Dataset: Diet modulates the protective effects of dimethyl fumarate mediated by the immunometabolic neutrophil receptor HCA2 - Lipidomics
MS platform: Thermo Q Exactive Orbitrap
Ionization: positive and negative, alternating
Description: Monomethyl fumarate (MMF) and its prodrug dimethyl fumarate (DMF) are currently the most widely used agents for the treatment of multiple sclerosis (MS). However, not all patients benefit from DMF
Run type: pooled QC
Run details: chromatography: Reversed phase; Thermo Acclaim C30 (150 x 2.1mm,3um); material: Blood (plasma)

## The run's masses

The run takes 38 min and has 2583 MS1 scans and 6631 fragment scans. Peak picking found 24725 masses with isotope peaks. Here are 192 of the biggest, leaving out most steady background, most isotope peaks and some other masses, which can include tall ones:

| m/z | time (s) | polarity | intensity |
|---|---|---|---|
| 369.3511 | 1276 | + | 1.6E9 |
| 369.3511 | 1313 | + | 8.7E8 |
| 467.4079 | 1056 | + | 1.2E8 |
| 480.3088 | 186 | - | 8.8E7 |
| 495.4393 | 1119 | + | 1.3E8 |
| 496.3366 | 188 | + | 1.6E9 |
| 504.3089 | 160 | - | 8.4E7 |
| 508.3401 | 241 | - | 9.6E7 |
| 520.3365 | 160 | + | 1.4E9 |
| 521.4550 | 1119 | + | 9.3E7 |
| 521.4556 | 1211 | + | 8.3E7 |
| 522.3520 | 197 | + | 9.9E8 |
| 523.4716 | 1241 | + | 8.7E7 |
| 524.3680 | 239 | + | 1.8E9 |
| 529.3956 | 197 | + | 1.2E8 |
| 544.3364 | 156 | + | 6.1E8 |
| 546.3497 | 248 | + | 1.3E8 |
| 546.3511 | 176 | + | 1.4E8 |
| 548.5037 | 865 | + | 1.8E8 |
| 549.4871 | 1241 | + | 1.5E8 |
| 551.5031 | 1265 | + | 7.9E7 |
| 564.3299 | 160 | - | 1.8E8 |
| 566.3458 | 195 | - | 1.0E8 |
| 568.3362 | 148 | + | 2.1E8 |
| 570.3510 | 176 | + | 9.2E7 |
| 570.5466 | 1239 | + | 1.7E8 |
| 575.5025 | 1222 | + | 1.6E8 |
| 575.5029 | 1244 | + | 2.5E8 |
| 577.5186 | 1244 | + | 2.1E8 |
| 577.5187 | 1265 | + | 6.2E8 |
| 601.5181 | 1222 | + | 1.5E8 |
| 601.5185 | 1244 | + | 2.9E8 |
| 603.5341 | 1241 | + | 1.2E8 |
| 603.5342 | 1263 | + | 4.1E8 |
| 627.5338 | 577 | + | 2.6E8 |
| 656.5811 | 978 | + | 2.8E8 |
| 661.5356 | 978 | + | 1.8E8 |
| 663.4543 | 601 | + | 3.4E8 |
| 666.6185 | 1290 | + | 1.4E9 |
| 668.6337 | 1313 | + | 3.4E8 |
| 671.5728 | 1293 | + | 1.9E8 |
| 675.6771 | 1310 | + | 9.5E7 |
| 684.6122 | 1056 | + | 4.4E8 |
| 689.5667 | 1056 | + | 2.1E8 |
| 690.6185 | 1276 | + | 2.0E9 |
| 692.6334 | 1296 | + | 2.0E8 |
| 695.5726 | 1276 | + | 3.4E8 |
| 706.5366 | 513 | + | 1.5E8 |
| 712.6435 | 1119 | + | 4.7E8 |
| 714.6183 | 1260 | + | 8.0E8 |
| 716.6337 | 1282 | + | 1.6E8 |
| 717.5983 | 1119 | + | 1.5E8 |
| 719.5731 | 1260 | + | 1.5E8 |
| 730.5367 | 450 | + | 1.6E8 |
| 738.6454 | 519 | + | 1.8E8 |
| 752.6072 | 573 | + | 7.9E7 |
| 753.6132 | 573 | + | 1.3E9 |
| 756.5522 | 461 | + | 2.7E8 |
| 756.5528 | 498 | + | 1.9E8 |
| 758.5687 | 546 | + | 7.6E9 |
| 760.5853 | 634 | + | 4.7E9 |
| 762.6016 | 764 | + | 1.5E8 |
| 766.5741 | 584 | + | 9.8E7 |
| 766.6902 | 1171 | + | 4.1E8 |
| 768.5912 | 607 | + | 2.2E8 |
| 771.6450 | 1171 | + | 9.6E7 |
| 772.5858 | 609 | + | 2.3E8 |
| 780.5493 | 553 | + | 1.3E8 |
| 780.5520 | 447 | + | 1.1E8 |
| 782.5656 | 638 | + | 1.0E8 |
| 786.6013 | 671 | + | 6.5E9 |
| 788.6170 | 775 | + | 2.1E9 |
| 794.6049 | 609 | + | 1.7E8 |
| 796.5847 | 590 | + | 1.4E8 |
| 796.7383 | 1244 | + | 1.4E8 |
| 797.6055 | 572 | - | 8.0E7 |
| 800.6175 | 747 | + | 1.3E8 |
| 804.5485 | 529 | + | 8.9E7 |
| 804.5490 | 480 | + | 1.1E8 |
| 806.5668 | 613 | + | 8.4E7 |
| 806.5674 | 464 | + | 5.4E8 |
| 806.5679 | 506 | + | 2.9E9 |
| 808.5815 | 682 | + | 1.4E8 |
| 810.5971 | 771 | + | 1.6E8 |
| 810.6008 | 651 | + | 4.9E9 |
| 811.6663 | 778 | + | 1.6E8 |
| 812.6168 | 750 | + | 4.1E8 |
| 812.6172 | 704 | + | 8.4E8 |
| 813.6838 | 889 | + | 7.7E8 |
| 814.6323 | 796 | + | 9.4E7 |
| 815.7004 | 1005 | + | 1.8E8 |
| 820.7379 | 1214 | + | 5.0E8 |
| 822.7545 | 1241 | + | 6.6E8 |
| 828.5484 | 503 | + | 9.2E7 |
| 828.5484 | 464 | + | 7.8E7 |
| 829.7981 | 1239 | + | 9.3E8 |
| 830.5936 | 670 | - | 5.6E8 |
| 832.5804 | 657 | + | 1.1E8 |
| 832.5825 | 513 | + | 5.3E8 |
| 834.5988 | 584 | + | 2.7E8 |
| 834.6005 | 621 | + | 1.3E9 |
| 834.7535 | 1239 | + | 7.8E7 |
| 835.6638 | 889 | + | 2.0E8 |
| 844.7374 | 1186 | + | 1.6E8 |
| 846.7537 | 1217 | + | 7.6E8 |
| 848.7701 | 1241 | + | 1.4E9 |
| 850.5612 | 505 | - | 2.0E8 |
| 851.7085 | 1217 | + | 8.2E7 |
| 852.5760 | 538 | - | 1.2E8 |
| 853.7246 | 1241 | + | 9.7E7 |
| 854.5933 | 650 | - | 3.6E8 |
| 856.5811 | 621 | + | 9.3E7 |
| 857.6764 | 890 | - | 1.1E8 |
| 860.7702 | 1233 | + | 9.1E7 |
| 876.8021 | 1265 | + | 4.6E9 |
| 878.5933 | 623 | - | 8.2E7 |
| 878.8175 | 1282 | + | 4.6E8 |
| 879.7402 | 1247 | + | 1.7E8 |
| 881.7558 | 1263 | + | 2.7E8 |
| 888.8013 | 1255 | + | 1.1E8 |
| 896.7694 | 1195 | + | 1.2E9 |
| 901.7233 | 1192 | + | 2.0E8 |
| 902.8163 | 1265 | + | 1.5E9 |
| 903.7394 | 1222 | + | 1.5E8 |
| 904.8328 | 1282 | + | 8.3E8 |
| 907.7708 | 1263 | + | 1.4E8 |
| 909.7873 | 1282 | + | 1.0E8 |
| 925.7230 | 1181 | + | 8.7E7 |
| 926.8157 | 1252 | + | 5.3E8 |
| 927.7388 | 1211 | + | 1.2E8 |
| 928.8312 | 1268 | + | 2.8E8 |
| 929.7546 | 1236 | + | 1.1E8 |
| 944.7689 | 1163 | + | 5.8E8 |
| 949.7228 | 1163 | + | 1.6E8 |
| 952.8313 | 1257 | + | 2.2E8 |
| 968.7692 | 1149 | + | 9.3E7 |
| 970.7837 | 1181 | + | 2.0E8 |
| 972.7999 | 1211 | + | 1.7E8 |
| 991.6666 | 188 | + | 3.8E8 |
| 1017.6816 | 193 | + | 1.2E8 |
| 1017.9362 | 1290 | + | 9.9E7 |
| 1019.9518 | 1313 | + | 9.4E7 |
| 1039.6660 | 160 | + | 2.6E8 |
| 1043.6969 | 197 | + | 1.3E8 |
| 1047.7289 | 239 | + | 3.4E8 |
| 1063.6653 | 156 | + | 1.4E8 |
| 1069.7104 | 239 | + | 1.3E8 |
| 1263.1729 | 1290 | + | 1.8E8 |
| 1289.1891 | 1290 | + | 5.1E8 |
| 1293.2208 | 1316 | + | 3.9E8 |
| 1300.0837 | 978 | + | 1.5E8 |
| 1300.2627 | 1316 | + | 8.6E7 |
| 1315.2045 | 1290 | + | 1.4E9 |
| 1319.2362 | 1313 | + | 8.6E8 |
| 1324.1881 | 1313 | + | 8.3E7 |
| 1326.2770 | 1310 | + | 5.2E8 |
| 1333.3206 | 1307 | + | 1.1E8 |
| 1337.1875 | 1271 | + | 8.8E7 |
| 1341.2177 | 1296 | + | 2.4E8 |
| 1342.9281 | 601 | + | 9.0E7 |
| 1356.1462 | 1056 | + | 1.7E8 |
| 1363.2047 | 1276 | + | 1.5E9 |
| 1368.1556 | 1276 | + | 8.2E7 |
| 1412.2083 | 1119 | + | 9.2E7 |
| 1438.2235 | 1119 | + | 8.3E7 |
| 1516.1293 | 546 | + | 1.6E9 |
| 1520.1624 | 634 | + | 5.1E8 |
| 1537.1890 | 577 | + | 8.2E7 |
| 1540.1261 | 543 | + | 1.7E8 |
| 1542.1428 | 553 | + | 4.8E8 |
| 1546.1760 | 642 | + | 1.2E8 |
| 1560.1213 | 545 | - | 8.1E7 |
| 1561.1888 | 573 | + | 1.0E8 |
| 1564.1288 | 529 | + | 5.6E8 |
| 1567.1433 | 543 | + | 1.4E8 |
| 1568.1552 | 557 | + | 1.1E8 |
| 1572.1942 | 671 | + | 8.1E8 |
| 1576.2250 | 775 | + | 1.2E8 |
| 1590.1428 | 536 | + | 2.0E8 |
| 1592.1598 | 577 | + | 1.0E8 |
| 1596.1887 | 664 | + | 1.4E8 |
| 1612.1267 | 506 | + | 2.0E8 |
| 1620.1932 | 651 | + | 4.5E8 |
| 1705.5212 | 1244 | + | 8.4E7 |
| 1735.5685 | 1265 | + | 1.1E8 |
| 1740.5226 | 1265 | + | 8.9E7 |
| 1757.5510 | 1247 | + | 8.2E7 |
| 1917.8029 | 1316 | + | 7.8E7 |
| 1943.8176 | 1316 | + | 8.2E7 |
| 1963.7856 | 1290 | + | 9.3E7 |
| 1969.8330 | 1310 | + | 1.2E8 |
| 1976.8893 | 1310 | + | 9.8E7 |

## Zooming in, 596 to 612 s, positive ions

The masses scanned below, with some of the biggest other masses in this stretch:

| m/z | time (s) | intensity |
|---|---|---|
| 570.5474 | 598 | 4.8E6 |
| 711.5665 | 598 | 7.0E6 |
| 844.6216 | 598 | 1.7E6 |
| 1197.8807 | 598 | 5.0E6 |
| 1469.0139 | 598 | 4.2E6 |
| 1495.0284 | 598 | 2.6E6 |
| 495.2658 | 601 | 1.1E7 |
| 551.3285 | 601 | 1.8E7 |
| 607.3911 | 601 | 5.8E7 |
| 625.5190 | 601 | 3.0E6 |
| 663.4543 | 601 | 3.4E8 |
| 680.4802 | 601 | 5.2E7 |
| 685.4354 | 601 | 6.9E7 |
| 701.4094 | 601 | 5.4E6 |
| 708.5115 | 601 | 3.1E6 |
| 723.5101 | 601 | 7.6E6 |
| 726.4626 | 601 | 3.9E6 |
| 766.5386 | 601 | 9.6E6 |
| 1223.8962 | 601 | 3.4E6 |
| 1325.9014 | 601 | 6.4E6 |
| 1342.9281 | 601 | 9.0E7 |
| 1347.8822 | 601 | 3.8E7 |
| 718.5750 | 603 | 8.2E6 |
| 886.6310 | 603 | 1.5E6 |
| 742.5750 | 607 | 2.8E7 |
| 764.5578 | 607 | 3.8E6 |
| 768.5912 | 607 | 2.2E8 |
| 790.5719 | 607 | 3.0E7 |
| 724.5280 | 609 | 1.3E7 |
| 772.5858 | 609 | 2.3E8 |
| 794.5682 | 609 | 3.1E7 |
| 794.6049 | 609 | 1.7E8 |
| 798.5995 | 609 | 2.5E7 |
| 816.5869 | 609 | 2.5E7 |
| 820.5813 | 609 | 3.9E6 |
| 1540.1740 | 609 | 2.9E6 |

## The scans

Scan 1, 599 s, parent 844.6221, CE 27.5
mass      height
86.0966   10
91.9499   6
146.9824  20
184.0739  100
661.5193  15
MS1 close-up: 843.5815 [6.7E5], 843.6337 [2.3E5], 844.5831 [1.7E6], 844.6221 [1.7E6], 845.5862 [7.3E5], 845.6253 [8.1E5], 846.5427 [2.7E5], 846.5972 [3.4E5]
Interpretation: Tentatively the lipid PC O-42:8 (C50H86NO7P, [M+H]+). A better scan would help confirm this. The spectrum may be mixed.

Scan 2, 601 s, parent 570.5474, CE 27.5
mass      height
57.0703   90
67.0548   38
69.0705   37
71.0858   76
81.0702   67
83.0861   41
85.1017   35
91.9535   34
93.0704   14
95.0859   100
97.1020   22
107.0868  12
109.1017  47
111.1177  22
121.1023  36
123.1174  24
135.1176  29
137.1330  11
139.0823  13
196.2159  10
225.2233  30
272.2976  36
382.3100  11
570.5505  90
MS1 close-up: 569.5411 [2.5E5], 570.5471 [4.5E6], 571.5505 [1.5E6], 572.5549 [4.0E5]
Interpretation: Formula candidates: C35H72NO4+, score 0.77. Low-mass fragments fit 109.1017 C8H13+, 95.0859 C7H11+, 81.0702 C6H9+, 71.0858 C5H11+, 57.0703 C4H9+.

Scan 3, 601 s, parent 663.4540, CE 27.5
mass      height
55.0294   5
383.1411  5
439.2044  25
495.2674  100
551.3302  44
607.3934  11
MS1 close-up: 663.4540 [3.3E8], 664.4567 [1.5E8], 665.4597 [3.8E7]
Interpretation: [M+H]+ of Tris(2,4-di-tert-butylphenyl)phosphate (C42H63O4P); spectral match. CC(C)(C)c1ccc(OP(=O)(Oc2ccc(C(C)(C)C)cc2C(C)(C)C)Oc2ccc(C(C)(C)C)cc2C(C)(C)C)c(C(C)(C)C)c1

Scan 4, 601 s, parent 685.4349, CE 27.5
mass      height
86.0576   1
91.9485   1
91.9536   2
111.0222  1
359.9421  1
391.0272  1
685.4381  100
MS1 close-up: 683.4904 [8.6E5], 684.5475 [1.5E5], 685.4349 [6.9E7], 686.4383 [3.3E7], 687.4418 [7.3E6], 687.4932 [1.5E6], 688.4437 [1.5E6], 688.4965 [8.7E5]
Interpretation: Elutes with scan 3, and the two masses fit one molecule, C42H63O4P, as [M+H]+ there and [M+Na]+ here. That would make the ion C42H63NaO4P+.

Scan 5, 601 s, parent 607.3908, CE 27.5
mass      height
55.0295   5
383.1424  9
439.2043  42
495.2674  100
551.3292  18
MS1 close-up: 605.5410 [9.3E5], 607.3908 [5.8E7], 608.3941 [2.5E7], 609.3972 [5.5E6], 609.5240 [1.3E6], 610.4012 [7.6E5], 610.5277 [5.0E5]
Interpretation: Elutes with scan 3, whose fragments include this mass, so it may be a piece broken off in the ion source. Going by this scan only: Ion C38H56O4P+, likely [M+H]+ of C38H55O4P; structure open.
Possible structures for C38H55O4P [M+H]+ (probability):
  CC(C)(C)c1ccc(OP(=O)(Oc2ccc(C(C)(C)C)cc2C(C)(C)C)Oc2ccc(C(C)(C)C)cc2C(C)(C)C)cc1 (in silico) 0.16
  (2-tert-butylphenyl) bis(2,4-ditert-butylphenyl) phosphate, CC(C)(C)c1ccc(OP(=O)(Oc2ccccc2C(C)(C)C)Oc2ccc(C(C)(C)C)cc2C(C)(C)C)c(C(C)(C)C)c1 0.04
  other 0.80

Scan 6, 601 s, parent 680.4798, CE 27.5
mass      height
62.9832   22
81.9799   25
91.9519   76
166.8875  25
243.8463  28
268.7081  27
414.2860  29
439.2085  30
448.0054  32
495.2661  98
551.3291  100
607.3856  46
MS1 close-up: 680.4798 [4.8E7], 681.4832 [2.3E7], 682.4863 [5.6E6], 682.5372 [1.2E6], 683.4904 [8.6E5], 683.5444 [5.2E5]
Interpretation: Comes out with scan 3, and the two masses fit one molecule, C42H63O4P, as [M+H]+ there and [M+NH4]+ here. That would make the ion C42H67NO4P+.

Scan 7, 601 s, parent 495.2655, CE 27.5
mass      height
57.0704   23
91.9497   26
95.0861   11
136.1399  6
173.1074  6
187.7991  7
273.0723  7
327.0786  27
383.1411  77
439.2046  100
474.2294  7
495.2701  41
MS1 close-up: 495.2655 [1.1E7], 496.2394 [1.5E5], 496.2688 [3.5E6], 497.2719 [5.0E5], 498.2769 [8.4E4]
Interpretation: Comes out with scan 3, whose fragments include this mass, so it may be a piece formed before the scan. Going by this scan only: Ion C30H40O4P+, likely [M+H]+ of C30H39O4P; structure open.
Possible structures for C30H39O4P [M+H]+ (probability):
  tris(4-tert-butylphenyl) phosphate, CC(C)(C)c1ccc(OP(=O)(Oc2ccc(C(C)(C)C)cc2)Oc2ccc(C(C)(C)C)cc2)cc1 0.23
  Tris(tert-butylphenyl) phosphate, CC(C)(C)c1ccccc1OP(=O)(Oc1ccccc1C(C)(C)C)Oc1ccccc1C(C)(C)C 0.08
  other 0.69

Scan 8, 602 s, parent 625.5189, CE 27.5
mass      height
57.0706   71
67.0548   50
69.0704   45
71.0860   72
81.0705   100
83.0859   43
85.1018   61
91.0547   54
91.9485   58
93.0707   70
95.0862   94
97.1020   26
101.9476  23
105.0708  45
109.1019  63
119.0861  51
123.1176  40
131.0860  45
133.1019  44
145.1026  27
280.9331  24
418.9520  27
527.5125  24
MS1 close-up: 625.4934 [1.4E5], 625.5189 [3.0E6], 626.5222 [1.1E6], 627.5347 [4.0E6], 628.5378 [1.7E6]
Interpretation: Ion formula probably C39H70NaO4+. This ion alone may not settle the call.

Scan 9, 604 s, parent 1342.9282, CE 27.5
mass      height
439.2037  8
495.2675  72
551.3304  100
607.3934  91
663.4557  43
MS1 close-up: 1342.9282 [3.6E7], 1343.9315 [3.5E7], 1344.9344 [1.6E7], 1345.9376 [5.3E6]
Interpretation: Elutes with scan 3, and the two masses fit one molecule, C42H63O4P, as [M+H]+ there and [2M+NH4]+ here. So this ion is probably C84H130NO8P2+.

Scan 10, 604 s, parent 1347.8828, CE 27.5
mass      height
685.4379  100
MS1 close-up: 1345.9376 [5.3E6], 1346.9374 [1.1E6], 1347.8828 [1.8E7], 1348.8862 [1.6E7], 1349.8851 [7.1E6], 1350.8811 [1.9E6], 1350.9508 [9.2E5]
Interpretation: Comes out with scan 3, and together they fit one molecule, C42H63O4P, as [M+H]+ there and [2M+Na]+ here. The ion is then C84H126NaO8P2+.

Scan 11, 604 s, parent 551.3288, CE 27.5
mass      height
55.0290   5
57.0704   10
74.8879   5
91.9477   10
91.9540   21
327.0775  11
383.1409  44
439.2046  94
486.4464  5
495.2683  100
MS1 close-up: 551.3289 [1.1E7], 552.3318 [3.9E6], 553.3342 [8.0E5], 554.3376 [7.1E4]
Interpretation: Elutes with scan 3, whose fragments include this mass, so it may be a piece formed before the scan. Without that clue: Tentatively bis(2,4-ditert-butylphenyl) phenyl phosphate, CC(C)(C)c1ccc(OP(=O)(Oc2ccccc2)Oc2ccc(C(C)(C)C)cc2C(C)(C)C)c(C(C)(C)C)c1 (C34H47O4P, [M+H]+).
Possible structures for C34H47O4P [M+H]+ (probability):
  bis(2,4-ditert-butylphenyl) phenyl phosphate, CC(C)(C)c1ccc(OP(=O)(Oc2ccccc2)Oc2ccc(C(C)(C)C)cc2C(C)(C)C)c(C(C)(C)C)c1 0.54
  other 0.46

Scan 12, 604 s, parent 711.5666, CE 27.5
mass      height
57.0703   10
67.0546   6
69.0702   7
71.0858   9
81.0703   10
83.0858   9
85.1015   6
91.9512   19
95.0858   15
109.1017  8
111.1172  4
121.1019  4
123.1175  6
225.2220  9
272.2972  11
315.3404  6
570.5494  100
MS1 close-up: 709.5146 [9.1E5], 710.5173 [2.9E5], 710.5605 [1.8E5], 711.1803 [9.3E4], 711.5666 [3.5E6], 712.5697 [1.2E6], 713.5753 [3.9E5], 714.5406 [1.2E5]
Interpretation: Precursor loses C2H8NO4P to 570.5494. Low-mass fragments fit 95.0858 C7H11+, 83.0858 C6H11+, 81.0703 C6H9+, 71.0858 C5H11+, 57.0703 C4H9+.

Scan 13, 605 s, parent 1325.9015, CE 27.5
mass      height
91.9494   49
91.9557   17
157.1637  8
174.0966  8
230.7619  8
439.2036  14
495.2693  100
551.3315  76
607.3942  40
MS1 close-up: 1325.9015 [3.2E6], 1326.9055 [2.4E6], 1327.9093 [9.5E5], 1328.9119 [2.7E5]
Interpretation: Elutes with scan 3, and the two masses fit one molecule, C42H63O4P, as [M+H]+ there and [2M+H]+ here. So this ion is probably C84H127O8P2+.

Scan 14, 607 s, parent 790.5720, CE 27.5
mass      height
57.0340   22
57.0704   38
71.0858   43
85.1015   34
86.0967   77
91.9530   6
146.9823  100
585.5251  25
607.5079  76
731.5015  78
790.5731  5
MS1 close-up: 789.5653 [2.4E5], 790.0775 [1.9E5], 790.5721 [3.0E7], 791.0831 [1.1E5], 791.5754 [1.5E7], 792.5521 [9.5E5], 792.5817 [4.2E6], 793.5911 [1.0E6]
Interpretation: Ion C44H82NNaO7P+, likely [M+Na]+ of C44H82NO7P; structure open.

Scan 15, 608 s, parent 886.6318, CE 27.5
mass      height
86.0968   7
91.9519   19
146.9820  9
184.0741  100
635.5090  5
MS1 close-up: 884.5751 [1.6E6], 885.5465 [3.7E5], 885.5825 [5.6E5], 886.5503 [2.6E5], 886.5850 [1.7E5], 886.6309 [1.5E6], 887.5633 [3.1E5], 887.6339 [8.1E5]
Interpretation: Ion C52H89NO8P+, likely [M+H]+ of C52H88NO8P; structure open. Likely class: Glycerophospholipids.

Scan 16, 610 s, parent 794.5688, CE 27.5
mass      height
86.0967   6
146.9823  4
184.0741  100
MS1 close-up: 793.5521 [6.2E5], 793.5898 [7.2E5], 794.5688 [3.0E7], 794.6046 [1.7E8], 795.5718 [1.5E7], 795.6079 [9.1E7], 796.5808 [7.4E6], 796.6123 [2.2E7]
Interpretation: Ion formula probably C45H81NO8P+. The spectrum may be mixed.

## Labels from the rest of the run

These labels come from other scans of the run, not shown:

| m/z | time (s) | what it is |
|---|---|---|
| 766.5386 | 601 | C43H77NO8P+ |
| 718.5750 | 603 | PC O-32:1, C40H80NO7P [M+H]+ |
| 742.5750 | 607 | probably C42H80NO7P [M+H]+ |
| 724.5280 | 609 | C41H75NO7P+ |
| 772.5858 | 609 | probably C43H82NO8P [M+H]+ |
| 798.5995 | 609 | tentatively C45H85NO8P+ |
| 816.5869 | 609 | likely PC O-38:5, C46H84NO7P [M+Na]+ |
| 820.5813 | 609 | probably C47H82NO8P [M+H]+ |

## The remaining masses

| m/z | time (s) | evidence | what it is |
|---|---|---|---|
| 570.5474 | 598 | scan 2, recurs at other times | unassigned (perhaps background, or a peak's tail) |
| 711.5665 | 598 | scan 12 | unassigned |
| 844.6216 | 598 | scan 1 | tentatively PC O-42:8, C50H86NO7P [M+H]+ (the spectrum may be mixed) |
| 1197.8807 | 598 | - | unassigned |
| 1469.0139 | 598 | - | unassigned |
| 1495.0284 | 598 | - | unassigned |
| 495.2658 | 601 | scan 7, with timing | C30H40O4P+, probably an in-source fragment of the molecule that gives 663.4543 (putatively Tris(2,4-di-tert-butylphenyl)phosphate), usually a lab contaminant |
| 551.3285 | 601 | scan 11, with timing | tentatively bis(2,4-ditert-butylphenyl) phenyl phosphate, C34H47O4P [M+H]+, usually a lab contaminant, though it may just be an in-source fragment of the molecule that gives 663.4543 (putatively Tris(2,4-di-tert-butylphenyl)phosphate), usually a lab contaminant |
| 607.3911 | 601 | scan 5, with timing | C38H56O4P+, probably an in-source fragment of the molecule that gives 663.4543 (putatively Tris(2,4-di-tert-butylphenyl)phosphate), usually a lab contaminant |
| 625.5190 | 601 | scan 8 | tentatively C39H70NaO4+ |
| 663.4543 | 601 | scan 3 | putatively Tris(2,4-di-tert-butylphenyl)phosphate, C42H63O4P [M+H]+, usually a lab contaminant |
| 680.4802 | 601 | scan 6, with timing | probably [M+NH4]+ of the molecule that gives 663.4543 (putatively Tris(2,4-di-tert-butylphenyl)phosphate), usually a lab contaminant |
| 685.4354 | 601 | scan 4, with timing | probably [M+Na]+ of the molecule that gives 663.4543 (putatively Tris(2,4-di-tert-butylphenyl)phosphate), usually a lab contaminant |
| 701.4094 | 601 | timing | probably [M+K]+ of the molecule that gives 663.4543 (putatively Tris(2,4-di-tert-butylphenyl)phosphate), usually a lab contaminant |
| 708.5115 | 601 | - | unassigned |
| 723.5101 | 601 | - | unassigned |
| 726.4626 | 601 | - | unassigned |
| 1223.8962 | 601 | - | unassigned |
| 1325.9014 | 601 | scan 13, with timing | probably [2M+H]+ of the molecule that gives 663.4543 (putatively Tris(2,4-di-tert-butylphenyl)phosphate), usually a lab contaminant |
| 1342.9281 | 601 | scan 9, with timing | probably [2M+NH4]+ of the molecule that gives 663.4543 (putatively Tris(2,4-di-tert-butylphenyl)phosphate), usually a lab contaminant |
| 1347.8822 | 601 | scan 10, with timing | probably [2M+Na]+ of the molecule that gives 663.4543 (putatively Tris(2,4-di-tert-butylphenyl)phosphate), usually a lab contaminant |
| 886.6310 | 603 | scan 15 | probably C52H88NO8P [M+H]+ |
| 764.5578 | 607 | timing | probably [M+Na]+ of the molecule that gives 742.5750 (C42H80NO7P) |
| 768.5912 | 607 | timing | probably [M+H]+ of the molecule that gives 790.5719 (C44H82NO7P) |
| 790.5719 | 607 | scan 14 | probably C44H82NO7P [M+Na]+ |
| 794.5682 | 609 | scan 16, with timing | tentatively C45H81NO8P+ (the spectrum may be mixed), though it may just be [M+Na]+ of the molecule that gives 772.5858 (C43H82NO8P) |
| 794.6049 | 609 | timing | probably [M+H]+ of the molecule that gives 816.5869 (likely PC O-38:5) |
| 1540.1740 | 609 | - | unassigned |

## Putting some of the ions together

- At 601 s, 9 masses probably come from one molecule, putatively Tris(2,4-di-tert-butylphenyl)phosphate (C42H63O4P), usually a lab contaminant: 663.4543 [M+H]+, 685.4354 [M+Na]+, 680.4802 [M+NH4]+, 701.4094 [M+K]+, 1325.9014 [2M+H]+, 1347.8822 [2M+Na]+, 1342.9281 [2M+NH4]+, 495.2658 fragment and 607.3911 fragment.
- At 607 s, 2 masses probably come from one molecule, C44H82NO7P: 790.5719 [M+Na]+ and 768.5912 [M+H]+.
- At 607 s, 2 masses probably come from one molecule, C42H80NO7P: 742.5750 [M+H]+ and 764.5578 [M+Na]+.
- At 609 s, 2 masses probably come from one molecule, likely PC O-38:5 (C46H84NO7P): 816.5869 [M+Na]+ and 794.6049 [M+H]+.